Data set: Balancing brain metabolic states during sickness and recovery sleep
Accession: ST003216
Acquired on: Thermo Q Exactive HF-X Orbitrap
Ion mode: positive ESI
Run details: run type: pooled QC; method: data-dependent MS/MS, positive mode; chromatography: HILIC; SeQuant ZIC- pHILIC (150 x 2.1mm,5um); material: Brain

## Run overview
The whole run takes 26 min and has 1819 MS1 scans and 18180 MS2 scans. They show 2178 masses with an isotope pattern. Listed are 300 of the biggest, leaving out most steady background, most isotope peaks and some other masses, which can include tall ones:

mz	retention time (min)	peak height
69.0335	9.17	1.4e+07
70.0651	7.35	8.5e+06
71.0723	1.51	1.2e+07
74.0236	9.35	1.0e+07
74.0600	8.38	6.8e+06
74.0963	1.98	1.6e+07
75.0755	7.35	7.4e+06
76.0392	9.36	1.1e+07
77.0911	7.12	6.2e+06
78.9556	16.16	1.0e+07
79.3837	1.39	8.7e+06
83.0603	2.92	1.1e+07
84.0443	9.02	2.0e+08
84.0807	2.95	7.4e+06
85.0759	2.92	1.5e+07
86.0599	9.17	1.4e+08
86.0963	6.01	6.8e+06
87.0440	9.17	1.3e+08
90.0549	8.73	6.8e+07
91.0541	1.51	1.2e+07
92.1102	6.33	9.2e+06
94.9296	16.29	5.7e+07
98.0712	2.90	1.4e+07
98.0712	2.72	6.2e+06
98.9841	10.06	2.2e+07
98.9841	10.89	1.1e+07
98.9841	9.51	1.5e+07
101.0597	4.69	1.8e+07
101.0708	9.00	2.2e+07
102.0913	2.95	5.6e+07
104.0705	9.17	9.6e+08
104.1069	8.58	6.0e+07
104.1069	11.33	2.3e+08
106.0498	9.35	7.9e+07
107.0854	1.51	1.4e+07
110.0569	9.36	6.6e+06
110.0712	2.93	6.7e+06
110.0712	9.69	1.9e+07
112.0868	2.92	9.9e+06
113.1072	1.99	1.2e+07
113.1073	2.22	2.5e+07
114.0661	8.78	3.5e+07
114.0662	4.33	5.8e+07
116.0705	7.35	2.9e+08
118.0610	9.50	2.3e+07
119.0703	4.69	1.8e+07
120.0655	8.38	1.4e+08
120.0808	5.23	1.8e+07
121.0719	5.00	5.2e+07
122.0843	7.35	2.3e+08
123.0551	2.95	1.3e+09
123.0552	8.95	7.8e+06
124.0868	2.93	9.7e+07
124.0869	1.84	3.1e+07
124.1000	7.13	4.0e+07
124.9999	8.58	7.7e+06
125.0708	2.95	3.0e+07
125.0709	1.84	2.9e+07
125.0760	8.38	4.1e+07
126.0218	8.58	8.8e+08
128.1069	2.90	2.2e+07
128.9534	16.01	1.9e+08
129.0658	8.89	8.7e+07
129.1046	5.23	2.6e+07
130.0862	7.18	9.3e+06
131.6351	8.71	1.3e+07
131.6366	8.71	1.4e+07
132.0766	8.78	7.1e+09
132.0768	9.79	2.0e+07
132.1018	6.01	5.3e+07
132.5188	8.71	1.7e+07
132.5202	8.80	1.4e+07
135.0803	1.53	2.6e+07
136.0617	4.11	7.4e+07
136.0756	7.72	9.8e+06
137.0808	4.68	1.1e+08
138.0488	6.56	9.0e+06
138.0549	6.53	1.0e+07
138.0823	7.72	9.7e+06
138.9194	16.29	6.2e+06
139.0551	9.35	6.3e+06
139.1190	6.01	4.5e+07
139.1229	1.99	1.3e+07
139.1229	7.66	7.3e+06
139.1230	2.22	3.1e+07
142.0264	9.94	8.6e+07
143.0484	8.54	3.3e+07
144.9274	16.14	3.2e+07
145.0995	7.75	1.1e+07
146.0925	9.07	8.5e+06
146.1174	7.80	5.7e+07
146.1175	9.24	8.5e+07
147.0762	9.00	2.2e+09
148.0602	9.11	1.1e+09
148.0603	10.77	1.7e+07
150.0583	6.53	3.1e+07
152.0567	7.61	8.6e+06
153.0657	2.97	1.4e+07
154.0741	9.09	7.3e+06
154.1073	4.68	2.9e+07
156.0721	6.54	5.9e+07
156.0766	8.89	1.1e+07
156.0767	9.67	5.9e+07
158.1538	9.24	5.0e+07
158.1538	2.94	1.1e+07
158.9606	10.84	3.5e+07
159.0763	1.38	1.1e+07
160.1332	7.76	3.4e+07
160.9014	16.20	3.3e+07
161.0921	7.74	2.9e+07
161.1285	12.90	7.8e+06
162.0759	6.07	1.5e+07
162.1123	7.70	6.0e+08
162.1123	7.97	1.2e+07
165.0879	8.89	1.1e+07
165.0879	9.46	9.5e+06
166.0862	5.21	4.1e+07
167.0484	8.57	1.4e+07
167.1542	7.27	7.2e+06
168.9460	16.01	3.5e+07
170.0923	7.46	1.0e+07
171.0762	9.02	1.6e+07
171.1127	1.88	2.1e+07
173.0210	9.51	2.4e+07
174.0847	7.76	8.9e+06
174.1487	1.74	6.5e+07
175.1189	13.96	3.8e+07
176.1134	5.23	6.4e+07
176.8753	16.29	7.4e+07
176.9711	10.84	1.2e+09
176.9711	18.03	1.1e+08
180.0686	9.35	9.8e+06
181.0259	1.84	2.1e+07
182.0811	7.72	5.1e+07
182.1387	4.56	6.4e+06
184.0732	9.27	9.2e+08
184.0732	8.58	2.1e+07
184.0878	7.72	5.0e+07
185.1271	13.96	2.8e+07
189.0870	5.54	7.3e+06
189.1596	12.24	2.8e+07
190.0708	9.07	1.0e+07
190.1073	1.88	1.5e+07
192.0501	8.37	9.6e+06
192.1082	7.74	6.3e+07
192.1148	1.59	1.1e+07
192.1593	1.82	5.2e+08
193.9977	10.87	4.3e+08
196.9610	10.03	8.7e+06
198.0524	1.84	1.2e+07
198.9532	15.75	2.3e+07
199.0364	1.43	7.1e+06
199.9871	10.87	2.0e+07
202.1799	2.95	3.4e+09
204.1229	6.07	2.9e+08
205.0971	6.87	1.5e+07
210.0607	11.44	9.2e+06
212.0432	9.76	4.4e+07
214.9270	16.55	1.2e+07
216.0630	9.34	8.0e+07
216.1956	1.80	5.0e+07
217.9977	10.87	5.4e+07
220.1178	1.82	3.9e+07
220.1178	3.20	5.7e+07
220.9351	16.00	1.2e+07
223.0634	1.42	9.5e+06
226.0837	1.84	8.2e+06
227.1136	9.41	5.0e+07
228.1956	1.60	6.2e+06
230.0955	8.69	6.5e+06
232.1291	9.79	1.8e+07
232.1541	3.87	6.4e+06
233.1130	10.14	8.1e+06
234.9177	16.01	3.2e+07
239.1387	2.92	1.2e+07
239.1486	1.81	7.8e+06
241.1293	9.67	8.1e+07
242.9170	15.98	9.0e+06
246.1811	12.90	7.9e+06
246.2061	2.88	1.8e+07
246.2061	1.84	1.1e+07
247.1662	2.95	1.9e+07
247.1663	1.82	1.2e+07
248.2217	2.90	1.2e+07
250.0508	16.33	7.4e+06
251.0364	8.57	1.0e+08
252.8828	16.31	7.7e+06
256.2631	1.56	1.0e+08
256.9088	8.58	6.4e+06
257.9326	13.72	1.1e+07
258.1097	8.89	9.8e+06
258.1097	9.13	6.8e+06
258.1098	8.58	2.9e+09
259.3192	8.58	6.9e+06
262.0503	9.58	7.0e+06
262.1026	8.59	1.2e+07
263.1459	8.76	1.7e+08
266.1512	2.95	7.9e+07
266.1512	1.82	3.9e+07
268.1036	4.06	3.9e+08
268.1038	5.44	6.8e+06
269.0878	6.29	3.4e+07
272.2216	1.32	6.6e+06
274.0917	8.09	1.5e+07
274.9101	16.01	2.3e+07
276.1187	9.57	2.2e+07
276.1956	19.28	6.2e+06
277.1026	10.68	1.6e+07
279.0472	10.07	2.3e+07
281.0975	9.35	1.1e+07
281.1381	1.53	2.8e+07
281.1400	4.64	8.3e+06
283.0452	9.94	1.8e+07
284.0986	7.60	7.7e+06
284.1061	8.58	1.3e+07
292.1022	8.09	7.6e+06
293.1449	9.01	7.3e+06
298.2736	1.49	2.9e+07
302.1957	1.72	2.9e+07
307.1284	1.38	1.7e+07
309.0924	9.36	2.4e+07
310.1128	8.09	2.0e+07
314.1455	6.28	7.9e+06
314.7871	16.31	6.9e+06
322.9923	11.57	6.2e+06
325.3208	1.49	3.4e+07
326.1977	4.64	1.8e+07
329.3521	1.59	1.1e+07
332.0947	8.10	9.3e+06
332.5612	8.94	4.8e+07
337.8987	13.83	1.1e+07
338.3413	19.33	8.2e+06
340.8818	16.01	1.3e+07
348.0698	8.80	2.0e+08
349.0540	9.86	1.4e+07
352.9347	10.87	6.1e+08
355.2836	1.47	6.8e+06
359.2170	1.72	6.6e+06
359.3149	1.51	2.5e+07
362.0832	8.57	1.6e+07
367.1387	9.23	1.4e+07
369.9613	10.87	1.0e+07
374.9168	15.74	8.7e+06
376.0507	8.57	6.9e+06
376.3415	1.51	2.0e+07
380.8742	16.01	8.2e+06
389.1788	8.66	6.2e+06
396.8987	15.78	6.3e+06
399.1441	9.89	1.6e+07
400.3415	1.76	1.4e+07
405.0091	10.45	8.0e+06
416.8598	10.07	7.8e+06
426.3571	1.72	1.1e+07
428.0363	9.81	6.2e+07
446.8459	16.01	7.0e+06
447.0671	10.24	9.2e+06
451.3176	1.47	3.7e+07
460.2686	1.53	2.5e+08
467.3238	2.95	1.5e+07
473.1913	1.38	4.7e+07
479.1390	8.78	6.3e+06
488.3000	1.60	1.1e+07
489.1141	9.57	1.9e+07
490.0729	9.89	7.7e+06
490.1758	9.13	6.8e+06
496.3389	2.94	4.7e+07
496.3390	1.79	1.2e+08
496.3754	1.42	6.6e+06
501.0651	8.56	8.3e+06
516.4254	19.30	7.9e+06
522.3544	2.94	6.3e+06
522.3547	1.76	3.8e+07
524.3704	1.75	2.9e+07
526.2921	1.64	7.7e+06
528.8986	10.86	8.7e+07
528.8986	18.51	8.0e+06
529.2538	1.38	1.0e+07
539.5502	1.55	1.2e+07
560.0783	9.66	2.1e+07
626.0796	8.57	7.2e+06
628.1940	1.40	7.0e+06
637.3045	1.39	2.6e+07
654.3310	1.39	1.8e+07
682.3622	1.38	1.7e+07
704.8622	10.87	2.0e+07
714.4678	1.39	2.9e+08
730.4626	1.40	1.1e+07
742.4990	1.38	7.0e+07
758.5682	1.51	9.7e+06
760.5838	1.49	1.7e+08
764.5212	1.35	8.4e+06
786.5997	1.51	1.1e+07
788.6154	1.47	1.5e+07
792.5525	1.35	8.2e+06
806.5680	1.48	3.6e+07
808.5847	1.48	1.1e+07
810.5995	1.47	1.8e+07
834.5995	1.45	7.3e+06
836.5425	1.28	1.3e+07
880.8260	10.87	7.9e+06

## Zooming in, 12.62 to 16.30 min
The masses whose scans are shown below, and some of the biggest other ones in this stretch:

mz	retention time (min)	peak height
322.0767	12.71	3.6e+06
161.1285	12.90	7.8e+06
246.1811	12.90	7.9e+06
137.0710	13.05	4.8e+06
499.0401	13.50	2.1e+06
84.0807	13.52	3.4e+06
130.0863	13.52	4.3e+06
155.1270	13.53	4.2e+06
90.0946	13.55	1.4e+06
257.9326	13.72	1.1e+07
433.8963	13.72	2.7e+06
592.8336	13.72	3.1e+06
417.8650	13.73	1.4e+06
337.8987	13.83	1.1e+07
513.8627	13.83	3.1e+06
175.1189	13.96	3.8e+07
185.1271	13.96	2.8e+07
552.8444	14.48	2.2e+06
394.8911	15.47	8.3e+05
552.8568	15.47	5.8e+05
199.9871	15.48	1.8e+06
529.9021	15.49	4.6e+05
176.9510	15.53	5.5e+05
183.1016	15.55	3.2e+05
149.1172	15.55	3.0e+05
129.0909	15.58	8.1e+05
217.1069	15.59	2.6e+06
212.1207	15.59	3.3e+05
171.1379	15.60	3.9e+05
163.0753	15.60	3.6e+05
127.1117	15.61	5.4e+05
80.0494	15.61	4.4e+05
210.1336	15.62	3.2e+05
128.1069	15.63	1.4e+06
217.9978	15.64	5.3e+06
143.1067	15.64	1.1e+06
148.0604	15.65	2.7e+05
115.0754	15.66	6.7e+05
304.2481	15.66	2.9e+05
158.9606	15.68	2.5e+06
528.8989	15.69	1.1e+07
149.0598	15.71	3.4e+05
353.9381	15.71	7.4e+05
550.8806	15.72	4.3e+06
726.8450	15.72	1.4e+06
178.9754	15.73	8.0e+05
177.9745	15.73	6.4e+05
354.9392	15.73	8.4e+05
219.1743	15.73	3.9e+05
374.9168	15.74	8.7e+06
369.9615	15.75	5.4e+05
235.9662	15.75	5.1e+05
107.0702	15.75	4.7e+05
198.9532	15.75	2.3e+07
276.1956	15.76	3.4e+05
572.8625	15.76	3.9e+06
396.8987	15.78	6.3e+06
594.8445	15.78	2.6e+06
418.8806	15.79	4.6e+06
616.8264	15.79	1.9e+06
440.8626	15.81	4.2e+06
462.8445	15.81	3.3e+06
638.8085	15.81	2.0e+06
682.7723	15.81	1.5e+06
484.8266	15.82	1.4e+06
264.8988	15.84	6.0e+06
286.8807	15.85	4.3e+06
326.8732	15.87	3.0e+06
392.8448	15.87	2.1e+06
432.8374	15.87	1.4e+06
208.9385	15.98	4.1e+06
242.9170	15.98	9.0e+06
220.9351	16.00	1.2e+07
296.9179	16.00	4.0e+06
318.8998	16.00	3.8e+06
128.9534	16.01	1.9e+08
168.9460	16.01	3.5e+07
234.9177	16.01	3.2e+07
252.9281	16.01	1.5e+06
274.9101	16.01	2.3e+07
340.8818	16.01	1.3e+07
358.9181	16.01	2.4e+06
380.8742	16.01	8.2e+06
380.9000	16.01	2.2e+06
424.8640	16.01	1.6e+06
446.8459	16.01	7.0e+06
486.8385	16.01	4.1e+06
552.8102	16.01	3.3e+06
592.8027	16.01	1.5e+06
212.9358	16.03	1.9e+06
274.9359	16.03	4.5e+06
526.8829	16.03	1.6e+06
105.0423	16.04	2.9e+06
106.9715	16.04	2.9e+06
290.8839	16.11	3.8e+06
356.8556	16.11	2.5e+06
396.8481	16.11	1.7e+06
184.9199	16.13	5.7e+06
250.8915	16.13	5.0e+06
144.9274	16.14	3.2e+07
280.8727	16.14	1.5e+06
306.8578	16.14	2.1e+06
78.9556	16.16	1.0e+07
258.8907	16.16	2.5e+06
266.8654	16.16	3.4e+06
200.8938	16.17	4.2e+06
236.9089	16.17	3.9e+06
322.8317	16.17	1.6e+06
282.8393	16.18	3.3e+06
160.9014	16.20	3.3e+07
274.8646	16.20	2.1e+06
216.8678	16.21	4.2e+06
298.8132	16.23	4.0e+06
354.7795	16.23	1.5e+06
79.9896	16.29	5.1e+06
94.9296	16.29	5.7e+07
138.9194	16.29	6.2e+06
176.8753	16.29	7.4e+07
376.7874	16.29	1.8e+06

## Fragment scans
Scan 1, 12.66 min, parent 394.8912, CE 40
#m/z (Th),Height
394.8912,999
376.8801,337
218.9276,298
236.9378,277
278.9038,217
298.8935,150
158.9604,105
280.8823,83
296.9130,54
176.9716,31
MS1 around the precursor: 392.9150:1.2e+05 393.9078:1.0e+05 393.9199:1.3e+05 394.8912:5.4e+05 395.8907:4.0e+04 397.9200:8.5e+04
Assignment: Reads as inorganic or metal-containing ion. (p = 0.80)

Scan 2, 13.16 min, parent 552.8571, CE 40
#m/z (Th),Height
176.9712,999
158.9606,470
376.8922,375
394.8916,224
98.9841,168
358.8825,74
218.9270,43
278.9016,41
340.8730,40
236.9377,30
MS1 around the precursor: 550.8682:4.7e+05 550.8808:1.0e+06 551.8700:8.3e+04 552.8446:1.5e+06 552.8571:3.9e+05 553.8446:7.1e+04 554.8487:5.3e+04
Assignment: Reads as inorganic or metal-containing ion. (p = 0.80) The spectrum may be mixed.

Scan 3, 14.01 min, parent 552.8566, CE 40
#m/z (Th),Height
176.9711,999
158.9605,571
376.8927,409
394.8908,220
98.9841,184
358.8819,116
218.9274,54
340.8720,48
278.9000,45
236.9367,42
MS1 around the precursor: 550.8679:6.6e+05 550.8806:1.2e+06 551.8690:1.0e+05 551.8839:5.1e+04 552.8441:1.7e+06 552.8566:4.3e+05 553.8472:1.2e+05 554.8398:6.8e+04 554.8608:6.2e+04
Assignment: Reads as inorganic or metal-containing ion. (p = 0.80) The spectrum may be mixed.

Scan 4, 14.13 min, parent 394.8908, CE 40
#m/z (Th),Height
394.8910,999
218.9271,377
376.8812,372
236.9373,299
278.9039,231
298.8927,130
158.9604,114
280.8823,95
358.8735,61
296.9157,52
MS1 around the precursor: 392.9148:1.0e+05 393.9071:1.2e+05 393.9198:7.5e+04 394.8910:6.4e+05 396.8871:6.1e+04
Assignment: Reads as inorganic or metal-containing ion. (p = 0.80)

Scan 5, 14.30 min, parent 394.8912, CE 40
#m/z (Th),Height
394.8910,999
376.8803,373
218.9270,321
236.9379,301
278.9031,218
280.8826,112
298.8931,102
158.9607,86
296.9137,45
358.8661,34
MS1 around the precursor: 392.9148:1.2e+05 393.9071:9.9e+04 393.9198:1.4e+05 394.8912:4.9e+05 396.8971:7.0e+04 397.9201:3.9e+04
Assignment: Reads as inorganic or metal-containing ion. (p = 0.80)

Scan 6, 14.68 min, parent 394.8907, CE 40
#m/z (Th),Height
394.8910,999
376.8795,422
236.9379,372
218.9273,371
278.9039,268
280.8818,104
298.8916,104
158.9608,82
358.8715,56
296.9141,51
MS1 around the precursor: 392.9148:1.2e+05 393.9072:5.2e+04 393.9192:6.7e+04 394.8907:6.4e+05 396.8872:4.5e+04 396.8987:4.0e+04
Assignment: Reads as inorganic or metal-containing ion. (p = 0.80)

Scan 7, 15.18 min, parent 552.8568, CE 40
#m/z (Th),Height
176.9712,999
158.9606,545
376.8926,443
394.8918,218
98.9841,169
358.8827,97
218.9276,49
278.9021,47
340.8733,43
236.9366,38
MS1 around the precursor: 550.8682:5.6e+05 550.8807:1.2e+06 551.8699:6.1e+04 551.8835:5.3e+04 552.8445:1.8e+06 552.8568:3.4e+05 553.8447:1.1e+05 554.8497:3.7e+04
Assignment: Reads as inorganic or metal-containing ion. (p = 0.80) The spectrum may be mixed.

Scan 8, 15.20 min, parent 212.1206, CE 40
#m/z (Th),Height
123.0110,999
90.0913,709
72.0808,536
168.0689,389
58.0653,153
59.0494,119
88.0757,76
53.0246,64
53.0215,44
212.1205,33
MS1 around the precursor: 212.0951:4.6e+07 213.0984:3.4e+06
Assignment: Small ions: 72.0808 C4H10N+, 58.0653 C3H8N+. The spectrum may be mixed.

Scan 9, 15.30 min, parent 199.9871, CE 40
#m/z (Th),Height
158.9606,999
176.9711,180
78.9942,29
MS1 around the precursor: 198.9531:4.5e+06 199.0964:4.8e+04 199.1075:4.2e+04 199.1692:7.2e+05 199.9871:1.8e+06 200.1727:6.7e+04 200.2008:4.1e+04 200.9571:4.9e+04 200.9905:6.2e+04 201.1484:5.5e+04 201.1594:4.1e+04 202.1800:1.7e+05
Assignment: Best ion formula, uncertain: C3H8NO5P2+. (p = 0.89).
Peak assignments: 158.9606 = CH5O5P2+ (loss of C2H3N)

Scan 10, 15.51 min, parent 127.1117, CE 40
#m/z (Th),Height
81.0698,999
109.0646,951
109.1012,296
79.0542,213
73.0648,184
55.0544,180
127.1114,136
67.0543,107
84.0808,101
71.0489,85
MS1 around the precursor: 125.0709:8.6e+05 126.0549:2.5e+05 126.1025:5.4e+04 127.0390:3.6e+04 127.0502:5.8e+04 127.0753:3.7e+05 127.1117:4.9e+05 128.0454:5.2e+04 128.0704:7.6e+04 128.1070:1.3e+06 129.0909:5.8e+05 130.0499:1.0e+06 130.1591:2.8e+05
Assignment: Precursor loses C2H6O to 81.0698. Small ions: 109.1012 C8H13+, 84.0808 C5H10N+, 81.0698 C6H9+, 73.0648 C4H9O+, 71.0489 C4H7O+, 67.0543 C5H7+, 55.0544 C4H7+. The spectrum may be mixed.

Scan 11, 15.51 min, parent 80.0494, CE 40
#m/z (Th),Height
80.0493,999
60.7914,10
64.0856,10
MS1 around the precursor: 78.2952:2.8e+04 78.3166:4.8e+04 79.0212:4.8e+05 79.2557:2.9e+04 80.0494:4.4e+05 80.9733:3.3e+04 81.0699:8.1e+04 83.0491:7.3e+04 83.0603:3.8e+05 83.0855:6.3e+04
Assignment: Ion formula C5H6N+; adduct and structure open. Possibly formed in the source.

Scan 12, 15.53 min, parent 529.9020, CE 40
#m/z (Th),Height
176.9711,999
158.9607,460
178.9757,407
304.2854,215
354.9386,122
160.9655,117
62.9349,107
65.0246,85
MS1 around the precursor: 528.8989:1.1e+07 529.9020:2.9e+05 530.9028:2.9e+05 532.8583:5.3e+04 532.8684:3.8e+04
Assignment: Reads as inorganic or metal-containing ion. (p = 0.80)

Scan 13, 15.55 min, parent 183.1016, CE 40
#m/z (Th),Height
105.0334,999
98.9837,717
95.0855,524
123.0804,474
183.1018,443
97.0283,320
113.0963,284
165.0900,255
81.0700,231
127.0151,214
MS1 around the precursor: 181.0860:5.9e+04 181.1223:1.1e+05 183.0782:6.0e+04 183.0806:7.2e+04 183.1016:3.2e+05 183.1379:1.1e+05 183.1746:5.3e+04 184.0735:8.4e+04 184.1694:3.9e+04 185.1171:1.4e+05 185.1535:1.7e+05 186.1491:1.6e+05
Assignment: Likely formula C10H14O3 ([M+H]+, ion C10H15O3+). (p = 0.78).
Peak assignments: 81.0700 = C6H9+; 95.0855 = C7H11+ (loss of C3H4O3); 97.0283 = C5H5O2+ (loss of C5H10O); 105.0334 = C7H5O+; 113.0963 = C7H13O+ (loss of C3H2O2); 123.0804 = C8H11O+ (loss of C2H4O2); 165.0900 = C10H13O2+ (loss of H2O); 183.1018 = C10H15O3+ precursor

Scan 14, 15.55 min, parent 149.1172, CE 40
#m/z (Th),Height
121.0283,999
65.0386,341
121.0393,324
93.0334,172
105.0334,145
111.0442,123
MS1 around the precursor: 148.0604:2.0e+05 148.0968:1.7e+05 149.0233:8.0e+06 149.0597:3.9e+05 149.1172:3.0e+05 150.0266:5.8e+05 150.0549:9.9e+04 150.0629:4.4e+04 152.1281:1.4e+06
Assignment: Best ion formula, uncertain: C7H17O3+. The spectrum may be mixed.

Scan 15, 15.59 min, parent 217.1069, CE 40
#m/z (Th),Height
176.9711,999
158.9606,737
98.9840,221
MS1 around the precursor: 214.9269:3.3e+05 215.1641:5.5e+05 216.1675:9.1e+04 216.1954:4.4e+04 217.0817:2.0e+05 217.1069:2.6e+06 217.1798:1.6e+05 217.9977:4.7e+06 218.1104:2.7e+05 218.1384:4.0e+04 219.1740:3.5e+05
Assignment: Reads as inorganic or metal-containing ion. (p = 0.80)

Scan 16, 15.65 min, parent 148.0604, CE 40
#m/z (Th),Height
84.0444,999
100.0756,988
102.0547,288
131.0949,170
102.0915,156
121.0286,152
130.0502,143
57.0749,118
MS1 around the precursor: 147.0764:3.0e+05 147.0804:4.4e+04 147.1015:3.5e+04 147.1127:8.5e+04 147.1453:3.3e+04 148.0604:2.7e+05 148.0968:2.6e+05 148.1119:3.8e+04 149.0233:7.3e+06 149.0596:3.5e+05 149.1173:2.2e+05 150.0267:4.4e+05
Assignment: Likely glutamic acid, NC(CCC(=O)O)C(=O)O or a close isomer (C5H9NO4, [M+H]+). The spectrum may be mixed.

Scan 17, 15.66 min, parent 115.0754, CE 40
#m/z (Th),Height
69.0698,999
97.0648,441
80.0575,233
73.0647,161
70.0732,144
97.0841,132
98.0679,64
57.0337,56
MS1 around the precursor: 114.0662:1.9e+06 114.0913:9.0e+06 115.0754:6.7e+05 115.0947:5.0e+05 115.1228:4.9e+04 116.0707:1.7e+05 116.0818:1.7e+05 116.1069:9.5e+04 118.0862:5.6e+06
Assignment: Likely formula C6H10O2 ([M+H]+, ion C6H11O2+). (p = 1.00). Likely class: Lactones.
Peak assignments: 57.0337 = C3H5O+ (loss of C3H6O); 69.0698 = C5H9+ (loss of CH2O2); 73.0647 = C4H9O+ (loss of C2H2O); 97.0648 = C6H9O+ (loss of H2O)
Chance of each structure for C6H10O2 [M+H]+: 0.26 Caprolactone, O=C1CCCCCO1; 0.04 Hexane-2,5-dione, CC(=O)CCC(C)=O; 0.04 Gamma-Caprolactone, CCC1CCC(=O)O1; 0.04 3,4-hexanedione, CCC(=O)C(=O)CC; 0.62 none of these

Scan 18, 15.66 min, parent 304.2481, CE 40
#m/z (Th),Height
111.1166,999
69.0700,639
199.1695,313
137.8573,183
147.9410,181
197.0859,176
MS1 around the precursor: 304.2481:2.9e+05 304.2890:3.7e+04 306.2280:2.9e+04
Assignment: Likely 2,2,4-Trimethyl-1,3-pentadienol diisobutyrate, CC(C)C(=O)OCC(C)(C)C(OC(=O)C(C)C)C(C)C or a close isomer (C16H30O4, [M+NH4]+). (p = 0.80). Likely class: Carboxylic acids and derivatives.
Peak assignments: 69.0700 = C5H9+; 111.1166 = C8H15+; 199.1695 = C12H23O2+
Chance of each structure for C16H30O4 [M+NH4]+: 0.44 2,2,4-Trimethyl-1,3-pentadienol diisobutyrate, CC(C)C(=O)OCC(C)(C)C(OC(=O)C(C)C)C(C)C; 0.56 none of these

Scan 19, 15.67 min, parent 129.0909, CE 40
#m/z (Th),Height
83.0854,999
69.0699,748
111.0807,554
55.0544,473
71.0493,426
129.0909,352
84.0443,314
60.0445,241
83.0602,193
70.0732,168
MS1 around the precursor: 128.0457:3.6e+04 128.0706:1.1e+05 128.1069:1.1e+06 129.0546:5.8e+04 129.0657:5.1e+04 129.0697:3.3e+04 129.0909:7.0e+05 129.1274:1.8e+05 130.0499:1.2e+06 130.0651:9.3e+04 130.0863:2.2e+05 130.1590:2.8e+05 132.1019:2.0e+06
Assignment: Likely formula C7H12O2 ([M+H]+, ion C7H13O2+). (p = 1.00). Likely class: Lactones.
Peak assignments: 55.0544 = C4H7+ (loss of C3H6O2); 69.0699 = C5H9+ (loss of C2H4O2); 71.0493 = C4H7O+ (loss of C3H6O); 83.0854 = C6H11+ (loss of CH2O2); 111.0807 = C7H11O+ (loss of H2O); 129.0909 = C7H13O2+ precursor

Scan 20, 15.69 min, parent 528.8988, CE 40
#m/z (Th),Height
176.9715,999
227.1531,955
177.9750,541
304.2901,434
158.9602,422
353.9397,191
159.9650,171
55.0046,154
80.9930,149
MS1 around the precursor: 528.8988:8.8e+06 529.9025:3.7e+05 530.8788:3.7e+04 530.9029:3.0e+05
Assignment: Reads as inorganic or metal-containing ion. (p = 0.80)

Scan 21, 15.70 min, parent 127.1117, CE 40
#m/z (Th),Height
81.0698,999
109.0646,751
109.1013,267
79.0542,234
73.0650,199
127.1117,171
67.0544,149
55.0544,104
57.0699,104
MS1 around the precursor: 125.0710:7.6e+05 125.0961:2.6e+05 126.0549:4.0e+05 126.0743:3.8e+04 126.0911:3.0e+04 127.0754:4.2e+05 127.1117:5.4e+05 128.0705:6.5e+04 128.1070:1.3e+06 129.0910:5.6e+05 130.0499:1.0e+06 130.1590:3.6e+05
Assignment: Likely formula C8H14O ([M+H]+, ion C8H15O+). (p = 0.92).
Peak assignments: 55.0544 = C4H7+ (loss of C4H8O); 57.0699 = C4H9+ (loss of C4H6O); 67.0544 = C5H7+ (loss of C3H8O); 73.0650 = C4H9O+ (loss of C4H6); 79.0542 = C6H7+; 81.0698 = C6H9+ (loss of C2H6O); 109.1013 = C8H13+ (loss of H2O); 127.1117 = C8H15O+ precursor

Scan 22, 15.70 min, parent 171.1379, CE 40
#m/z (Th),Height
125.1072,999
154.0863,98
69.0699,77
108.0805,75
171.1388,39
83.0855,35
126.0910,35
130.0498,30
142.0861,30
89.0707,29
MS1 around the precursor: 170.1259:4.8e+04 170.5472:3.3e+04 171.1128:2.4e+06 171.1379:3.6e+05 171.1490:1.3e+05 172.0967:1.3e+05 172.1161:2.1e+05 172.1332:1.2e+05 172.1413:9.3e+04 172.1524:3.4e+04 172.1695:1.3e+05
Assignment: Best ion formula, uncertain: C10H19O2+. The spectrum may be mixed.

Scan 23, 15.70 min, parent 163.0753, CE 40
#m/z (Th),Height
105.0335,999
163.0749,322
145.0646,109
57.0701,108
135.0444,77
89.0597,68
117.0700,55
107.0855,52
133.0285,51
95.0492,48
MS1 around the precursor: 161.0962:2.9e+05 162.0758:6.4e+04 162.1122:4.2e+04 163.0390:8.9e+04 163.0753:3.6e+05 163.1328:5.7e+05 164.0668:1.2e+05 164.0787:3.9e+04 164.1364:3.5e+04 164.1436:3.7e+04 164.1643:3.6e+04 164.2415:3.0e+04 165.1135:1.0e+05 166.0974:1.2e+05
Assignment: Ion formula C10H11O2+; adduct and structure open. (p = 1.00).
Peak assignments: 95.0492 = C6H7O+ (loss of C4H4O); 105.0335 = C7H5O+ (loss of C3H6O); 107.0855 = C8H11+ (loss of C2O2); 117.0700 = C9H9+ (loss of CH2O2); 133.0285 = C8H5O2+ (loss of C2H6); 135.0444 = C8H7O2+ (loss of C2H4); 145.0646 = C10H9O+ (loss of H2O); 163.0749 = C10H11O2+ precursor
Chance of each structure for C10H10O2 [M+H]+: 0.18 Benzoylacetone, CC(=O)CC(=O)c1ccccc1; 0.82 none of these

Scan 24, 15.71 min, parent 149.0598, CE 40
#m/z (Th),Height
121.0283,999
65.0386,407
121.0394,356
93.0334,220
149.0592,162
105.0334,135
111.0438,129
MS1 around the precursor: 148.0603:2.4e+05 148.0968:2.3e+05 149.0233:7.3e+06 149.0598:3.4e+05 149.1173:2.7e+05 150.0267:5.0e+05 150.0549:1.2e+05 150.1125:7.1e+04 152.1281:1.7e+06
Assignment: Ion formula C9H9O2+; adduct and structure open. (p = 1.00).
Peak assignments: 65.0386 = C5H5+ (loss of C4H4O2); 93.0334 = C6H5O+ (loss of C3H4O); 105.0334 = C7H5O+ (loss of C2H4O); 111.0438 = C6H7O2+ (loss of C3H2); 121.0283 = C7H5O2+ (loss of C2H4); 149.0592 = C9H9O2+ precursor
Chance of each structure for C9H10O3 [M+H-H2O]+: 0.20 Ethyl salicylate, CCOC(=O)c1ccccc1O; 0.03 2-Ethoxybenzoic acid, CCOc1ccccc1C(=O)O; 0.77 none of these

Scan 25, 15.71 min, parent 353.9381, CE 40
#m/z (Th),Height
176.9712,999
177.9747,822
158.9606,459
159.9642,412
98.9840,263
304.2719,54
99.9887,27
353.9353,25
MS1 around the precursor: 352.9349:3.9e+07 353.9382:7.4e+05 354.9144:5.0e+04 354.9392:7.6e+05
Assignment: Reads as inorganic or metal-containing ion. (p = 0.80)

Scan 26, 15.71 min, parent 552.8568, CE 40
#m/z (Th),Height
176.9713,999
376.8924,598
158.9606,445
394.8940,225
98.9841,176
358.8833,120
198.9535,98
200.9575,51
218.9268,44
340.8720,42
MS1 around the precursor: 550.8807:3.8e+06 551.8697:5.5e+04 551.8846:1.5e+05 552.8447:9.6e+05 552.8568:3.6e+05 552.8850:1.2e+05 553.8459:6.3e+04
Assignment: Reads as inorganic or metal-containing ion. (p = 0.80) The spectrum may be mixed.

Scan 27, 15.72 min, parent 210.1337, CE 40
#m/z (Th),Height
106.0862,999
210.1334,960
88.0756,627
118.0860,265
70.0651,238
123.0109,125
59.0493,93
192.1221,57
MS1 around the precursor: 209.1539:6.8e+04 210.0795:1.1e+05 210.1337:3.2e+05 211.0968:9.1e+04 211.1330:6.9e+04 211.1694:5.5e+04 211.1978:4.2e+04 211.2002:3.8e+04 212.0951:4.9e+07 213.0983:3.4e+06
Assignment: Ion formula C8H20NO5+; adduct and structure open. (p = 1.00). Likely class: Organonitrogen compounds.
Peak assignments: 59.0493 = C3H7O+; 70.0651 = C4H8N+; 88.0756 = C4H10NO+; 106.0862 = C4H12NO2+; 118.0860 = C5H12NO2+ (loss of C3H8O3); 192.1221 = C8H18NO4+ (loss of H2O); 210.1334 = C8H20NO5+ precursor

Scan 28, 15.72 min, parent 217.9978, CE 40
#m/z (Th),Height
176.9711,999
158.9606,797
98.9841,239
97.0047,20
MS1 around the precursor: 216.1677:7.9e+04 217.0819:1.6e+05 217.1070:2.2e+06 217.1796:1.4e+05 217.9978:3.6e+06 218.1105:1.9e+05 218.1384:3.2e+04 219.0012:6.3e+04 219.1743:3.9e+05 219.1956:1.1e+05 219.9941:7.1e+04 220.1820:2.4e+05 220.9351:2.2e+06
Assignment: Best ion formula, uncertain: C3H10NO6P2+. (p = 0.68). Likely class: Organic phosphonic acids and derivatives.
Peak assignments: 158.9606 = CH5O5P2+ (loss of C2H5NO); 176.9711 = CH7O6P2+ (loss of C2H3N)

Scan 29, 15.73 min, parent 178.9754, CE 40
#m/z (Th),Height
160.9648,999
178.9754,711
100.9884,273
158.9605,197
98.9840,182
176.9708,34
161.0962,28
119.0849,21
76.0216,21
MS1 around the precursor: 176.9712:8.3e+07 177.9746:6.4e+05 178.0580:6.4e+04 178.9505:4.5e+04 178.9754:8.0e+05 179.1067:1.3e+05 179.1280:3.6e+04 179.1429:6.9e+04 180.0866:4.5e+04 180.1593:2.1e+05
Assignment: Reads as inorganic or metal-containing ion. (p = 0.80)

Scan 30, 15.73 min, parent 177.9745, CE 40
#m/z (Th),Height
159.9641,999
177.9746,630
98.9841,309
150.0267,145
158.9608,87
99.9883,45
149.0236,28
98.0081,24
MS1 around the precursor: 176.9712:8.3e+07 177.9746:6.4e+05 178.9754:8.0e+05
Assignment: Ion formula CH7O6P2+; adduct and structure open. The selected precursor is its M+1 isotope peak.

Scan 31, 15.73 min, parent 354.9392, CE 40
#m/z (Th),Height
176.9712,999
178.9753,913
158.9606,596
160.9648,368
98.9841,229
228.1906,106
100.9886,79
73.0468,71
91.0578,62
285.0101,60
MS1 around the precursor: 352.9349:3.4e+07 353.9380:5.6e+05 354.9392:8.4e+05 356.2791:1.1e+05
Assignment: Reads as inorganic or metal-containing ion. (p = 0.80)

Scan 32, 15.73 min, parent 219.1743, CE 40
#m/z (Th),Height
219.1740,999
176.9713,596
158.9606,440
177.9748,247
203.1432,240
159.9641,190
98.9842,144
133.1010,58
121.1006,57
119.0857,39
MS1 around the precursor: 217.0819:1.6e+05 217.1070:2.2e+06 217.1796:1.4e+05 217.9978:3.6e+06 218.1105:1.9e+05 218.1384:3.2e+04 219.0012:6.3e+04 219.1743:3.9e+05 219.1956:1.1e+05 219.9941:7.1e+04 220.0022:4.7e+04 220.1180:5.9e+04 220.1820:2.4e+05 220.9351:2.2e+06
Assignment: Best ion formula, uncertain: C15H23O+. Some main peaks are unassigned, so the spectrum may be mixed.

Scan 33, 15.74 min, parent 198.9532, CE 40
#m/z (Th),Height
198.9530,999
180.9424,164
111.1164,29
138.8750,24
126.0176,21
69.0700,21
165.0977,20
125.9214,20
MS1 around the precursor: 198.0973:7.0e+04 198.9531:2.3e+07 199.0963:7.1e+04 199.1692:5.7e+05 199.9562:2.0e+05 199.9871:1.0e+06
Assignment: Likely formula CH6O6P2 ([M+Na]+, ion CH6NaO6P2+). (p = 0.74). Likely class: Organic phosphonic acids and derivatives.
Peak assignments: 180.9424 = CH4NaO5P2+ (loss of H2O); 198.9530 = CH6NaO6P2+ precursor
Chance of each structure for CH6O6P2 [M+Na]+: 0.49 Medronic acid, O=P(O)(O)CP(=O)(O)O; 0.51 none of these

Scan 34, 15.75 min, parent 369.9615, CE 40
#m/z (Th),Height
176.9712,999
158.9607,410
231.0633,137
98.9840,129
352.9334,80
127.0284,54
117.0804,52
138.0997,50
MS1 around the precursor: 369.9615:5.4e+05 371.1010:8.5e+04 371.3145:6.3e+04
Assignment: Reads as inorganic or metal-containing ion. (p = 0.80)

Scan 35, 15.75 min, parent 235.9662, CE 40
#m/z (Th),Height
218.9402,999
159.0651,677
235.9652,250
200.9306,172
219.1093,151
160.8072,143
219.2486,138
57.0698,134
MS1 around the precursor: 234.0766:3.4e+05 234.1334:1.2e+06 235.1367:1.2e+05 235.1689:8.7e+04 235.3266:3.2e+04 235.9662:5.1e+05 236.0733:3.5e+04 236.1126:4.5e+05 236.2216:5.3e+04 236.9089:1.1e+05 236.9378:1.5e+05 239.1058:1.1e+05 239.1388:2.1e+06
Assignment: Reads as inorganic or metal-containing ion. (p = 0.80) The spectrum may be mixed.

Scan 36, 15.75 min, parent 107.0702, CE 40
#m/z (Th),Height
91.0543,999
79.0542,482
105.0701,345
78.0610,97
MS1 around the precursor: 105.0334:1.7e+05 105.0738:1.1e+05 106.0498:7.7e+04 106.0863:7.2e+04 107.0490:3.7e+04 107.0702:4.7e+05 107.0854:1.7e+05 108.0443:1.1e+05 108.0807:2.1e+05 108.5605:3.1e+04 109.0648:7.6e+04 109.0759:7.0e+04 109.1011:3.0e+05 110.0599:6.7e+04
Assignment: Likely formula C4H10O3 ([M+H]+, ion C4H11O3+). Some main peaks are unassigned, so the spectrum may be mixed.

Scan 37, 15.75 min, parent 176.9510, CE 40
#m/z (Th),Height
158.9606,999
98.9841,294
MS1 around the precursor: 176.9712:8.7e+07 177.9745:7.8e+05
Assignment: Reads as inorganic or metal-containing ion. (p = 0.80) The spectrum may be mixed.

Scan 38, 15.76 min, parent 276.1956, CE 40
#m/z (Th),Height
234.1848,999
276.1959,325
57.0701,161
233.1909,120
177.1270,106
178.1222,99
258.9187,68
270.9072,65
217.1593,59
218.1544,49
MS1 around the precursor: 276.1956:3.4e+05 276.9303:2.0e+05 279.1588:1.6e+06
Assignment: Ion formula C17H26NO2+; adduct and structure open. (p = 0.93).
Peak assignments: 57.0701 = C4H9+; 177.1270 = C12H17O+ (loss of C5H9NO); 178.1222 = C11H16NO+ (loss of C6H10O); 217.1593 = C15H21O+ (loss of C2H5NO); 218.1544 = C14H20NO+ (loss of C3H6O); 234.1848 = C15H24NO+ (loss of C2H2O); 276.1959 = C17H26NO2+ precursor
Chance of each structure for C17H25NO2 [M+H]+: 0.10 CC(C)(C)c1cc(C2CC(=O)N2)cc(C(C)(C)C)c1O (in silico); 0.03 3-(3,5-ditert-butyl-2-hydroxyphenyl)prop-2-enamide, CC(C)(C)c1cc(C=CC(N)=O)c(O)c(C(C)(C)C)c1; 0.87 none of these

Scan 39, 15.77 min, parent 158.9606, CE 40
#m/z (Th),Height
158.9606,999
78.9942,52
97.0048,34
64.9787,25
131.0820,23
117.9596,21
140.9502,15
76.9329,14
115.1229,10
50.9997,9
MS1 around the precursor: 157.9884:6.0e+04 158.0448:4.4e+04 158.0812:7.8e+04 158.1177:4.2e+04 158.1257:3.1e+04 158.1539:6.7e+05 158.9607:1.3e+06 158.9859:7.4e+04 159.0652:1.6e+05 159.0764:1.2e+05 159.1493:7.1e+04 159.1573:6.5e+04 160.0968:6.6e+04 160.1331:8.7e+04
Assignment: Ion formula CH5O5P2+; adduct and structure open. This ion alone may not settle the call.

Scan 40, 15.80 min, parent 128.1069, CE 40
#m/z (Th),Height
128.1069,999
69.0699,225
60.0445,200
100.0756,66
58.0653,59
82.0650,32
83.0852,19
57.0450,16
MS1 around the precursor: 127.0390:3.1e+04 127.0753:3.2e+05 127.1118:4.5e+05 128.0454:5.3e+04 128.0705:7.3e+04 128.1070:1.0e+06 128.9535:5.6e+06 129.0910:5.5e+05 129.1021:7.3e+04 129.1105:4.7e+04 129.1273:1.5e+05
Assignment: Ion formula C7H14NO+; adduct and structure open. (p = 1.00).
Peak assignments: 58.0653 = C3H8N+ (loss of C4H6O); 60.0445 = C2H6NO+ (loss of C5H8); 69.0699 = C5H9+ (loss of C2H5NO); 82.0650 = C5H8N+ (loss of C2H6O); 83.0852 = C6H11+ (loss of CH3NO); 100.0756 = C5H10NO+ (loss of C2H4); 128.1069 = C7H14NO+ precursor

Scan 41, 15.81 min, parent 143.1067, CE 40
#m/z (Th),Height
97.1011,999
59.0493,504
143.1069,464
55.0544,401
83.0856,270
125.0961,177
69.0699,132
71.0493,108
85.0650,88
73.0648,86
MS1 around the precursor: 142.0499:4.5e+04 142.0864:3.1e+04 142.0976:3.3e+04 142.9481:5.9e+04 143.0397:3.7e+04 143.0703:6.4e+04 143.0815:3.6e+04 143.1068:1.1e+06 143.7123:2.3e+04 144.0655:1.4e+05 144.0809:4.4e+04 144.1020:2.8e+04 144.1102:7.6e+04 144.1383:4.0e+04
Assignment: Likely formula C8H14O2 ([M+H]+, ion C8H15O2+). (p = 0.76).
Peak assignments: 55.0544 = C4H7+ (loss of C4H8O2); 59.0493 = C3H7O+ (loss of C5H8O); 69.0699 = C5H9+ (loss of C3H6O2); 71.0493 = C4H7O+ (loss of C4H8O); 73.0648 = C4H9O+ (loss of C4H6O); 83.0856 = C6H11+ (loss of C2H4O2); 85.0650 = C5H9O+ (loss of C3H6O); 97.1011 = C7H13+ (loss of CH2O2); 125.0961 = C8H13O+ (loss of H2O); 143.1069 = C8H15O2+ precursor

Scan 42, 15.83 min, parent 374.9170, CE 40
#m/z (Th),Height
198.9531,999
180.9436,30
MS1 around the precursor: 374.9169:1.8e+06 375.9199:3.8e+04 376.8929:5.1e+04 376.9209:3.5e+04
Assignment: Elutes with scan 33, and the two masses fit one molecule, CH6O6P2, as [M+Na]+ there and [2M+Na]+ here. Going by this scan only: Reads as inorganic or metal-containing ion. (p = 0.65)

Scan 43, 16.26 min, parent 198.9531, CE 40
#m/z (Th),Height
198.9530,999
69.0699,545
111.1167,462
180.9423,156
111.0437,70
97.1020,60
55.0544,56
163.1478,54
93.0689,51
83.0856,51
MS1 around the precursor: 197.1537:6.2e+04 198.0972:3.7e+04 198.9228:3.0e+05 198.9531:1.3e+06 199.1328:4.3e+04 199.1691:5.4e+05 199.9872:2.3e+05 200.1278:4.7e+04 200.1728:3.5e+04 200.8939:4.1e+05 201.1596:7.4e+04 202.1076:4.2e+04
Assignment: Ion formula CH6NaO6P2+; adduct and structure open.

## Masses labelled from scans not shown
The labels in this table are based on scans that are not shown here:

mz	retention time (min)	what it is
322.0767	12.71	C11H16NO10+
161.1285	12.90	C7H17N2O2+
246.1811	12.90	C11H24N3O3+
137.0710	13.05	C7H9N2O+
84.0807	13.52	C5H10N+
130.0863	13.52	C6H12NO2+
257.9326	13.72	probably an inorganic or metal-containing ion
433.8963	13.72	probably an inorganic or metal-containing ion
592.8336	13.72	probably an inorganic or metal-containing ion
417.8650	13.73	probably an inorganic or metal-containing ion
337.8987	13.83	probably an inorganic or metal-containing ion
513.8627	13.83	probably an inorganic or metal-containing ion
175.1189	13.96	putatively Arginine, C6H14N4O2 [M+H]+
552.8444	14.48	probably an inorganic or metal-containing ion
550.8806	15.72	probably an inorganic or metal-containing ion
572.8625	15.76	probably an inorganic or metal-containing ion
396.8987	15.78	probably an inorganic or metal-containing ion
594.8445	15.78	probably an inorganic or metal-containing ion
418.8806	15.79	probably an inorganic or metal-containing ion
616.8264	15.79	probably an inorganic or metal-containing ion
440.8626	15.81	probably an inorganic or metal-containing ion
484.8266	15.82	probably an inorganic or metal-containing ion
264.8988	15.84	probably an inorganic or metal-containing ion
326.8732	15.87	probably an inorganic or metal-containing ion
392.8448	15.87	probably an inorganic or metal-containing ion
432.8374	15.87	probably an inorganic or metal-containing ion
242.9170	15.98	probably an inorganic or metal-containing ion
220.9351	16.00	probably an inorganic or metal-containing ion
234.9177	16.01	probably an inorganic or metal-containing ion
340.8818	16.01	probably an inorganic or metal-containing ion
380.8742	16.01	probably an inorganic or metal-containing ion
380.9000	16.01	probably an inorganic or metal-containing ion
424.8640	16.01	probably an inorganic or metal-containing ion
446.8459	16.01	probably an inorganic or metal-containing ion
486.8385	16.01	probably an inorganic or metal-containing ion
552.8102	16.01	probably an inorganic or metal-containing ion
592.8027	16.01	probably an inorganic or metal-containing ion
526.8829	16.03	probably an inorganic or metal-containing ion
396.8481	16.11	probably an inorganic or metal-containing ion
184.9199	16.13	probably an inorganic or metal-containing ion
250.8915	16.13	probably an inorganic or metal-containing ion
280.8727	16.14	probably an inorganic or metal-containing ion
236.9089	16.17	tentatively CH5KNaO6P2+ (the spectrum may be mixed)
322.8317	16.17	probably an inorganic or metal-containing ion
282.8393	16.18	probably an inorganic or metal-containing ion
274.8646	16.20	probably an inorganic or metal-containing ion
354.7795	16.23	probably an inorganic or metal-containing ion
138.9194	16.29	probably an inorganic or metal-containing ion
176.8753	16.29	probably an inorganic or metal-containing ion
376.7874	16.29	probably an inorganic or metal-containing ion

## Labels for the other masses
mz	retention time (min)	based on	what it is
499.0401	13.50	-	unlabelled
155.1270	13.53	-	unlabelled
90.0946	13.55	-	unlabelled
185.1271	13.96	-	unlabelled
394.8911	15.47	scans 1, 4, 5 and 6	probably an inorganic or metal-containing ion
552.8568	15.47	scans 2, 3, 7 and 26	probably an inorganic or metal-containing ion
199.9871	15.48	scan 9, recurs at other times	tentatively C3H8NO5P2+ (perhaps background, or a peak's tail)
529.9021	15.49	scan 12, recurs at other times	probably an inorganic or metal-containing ion (perhaps background, or a peak's tail)
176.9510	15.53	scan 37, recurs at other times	probably an inorganic or metal-containing ion (perhaps background, or a peak's tail)
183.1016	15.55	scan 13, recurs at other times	probably C10H14O3 [M+H]+ (perhaps background, or a peak's tail)
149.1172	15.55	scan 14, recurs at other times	tentatively C7H17O3+ (the spectrum may be mixed) (perhaps background, or a peak's tail)
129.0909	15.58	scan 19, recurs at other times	probably C7H12O2 [M+H]+ (perhaps background, or a peak's tail)
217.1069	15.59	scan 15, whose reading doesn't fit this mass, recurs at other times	unlabelled (perhaps background, or a peak's tail)
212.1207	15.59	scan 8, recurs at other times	unlabelled (perhaps background, or a peak's tail)
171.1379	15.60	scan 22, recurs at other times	tentatively C10H19O2+ (the spectrum may be mixed) (perhaps background, or a peak's tail)
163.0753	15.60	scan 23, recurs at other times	C10H11O2+ (perhaps background, or a peak's tail)
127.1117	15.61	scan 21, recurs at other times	probably C8H14O [M+H]+ (perhaps background, or a peak's tail)
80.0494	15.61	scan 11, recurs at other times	probably C5H6N+ (perhaps background, or a peak's tail)
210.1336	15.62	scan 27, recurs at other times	C8H20NO5+ (perhaps background, or a peak's tail)
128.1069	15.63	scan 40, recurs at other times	C7H14NO+ (perhaps background, or a peak's tail)
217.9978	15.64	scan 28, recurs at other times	tentatively C3H10NO6P2+ (perhaps background, or a peak's tail)
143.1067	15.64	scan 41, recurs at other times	probably C8H14O2 [M+H]+ (perhaps background, or a peak's tail)
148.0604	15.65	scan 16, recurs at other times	likely glutamic acid or an isomer, C5H9NO4 [M+H]+ (the spectrum may be mixed) (perhaps background, or a peak's tail)
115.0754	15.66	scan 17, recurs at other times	probably C6H10O2 [M+H]+ (perhaps background, or a peak's tail)
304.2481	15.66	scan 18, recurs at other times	likely 2,2,4-Trimethyl-1,3-pentadienol diisobutyrate or an isomer, C16H30O4 [M+NH4]+, usually a lab contaminant (perhaps background, or a peak's tail)
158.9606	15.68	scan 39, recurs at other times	probably CH5O5P2+ (perhaps background, or a peak's tail)
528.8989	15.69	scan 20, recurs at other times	probably an inorganic or metal-containing ion (perhaps background, or a peak's tail)
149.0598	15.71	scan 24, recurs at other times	C9H9O2+ (perhaps background, or a peak's tail)
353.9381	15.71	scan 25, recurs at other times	probably an inorganic or metal-containing ion (perhaps background, or a peak's tail)
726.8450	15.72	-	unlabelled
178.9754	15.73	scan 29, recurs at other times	probably an inorganic or metal-containing ion (perhaps background, or a peak's tail)
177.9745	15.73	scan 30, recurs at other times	perhaps an isotope peak of CH7O6P2+ (perhaps background, or a peak's tail)
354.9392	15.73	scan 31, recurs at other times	probably an inorganic or metal-containing ion (perhaps background, or a peak's tail)
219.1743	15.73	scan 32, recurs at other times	tentatively C15H23O+ (the spectrum may be mixed) (perhaps background, or a peak's tail)
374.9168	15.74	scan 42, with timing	probably [2M+Na]+ of the molecule that gives 198.9532 (CH6O6P2)
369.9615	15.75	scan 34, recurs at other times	probably an inorganic or metal-containing ion (perhaps background, or a peak's tail)
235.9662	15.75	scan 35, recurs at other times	probably an inorganic or metal-containing ion (perhaps background, or a peak's tail)
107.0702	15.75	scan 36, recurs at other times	probably C4H10O3 [M+H]+ (the spectrum may be mixed) (perhaps background, or a peak's tail)
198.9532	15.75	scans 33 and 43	probably CH6O6P2 [M+Na]+
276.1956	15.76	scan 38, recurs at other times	C17H26NO2+ (perhaps background, or a peak's tail)
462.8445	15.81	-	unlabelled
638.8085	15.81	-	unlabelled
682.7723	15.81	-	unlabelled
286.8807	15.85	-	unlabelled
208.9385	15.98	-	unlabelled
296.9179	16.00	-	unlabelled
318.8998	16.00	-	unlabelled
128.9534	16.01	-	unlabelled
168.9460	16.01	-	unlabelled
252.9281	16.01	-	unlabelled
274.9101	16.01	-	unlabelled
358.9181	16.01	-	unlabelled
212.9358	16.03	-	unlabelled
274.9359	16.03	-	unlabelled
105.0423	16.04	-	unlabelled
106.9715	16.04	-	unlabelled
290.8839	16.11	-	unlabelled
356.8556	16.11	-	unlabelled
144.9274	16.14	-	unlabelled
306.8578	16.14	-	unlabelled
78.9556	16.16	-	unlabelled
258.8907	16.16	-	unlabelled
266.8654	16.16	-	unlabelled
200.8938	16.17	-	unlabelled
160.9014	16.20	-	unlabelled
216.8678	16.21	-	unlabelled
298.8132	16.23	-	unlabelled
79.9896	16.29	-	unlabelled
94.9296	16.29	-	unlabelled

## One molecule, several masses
- At 15.75 min, 2 masses probably come from one molecule, CH6O6P2: 198.9532 [M+Na]+ and 374.9168 [2M+Na]+.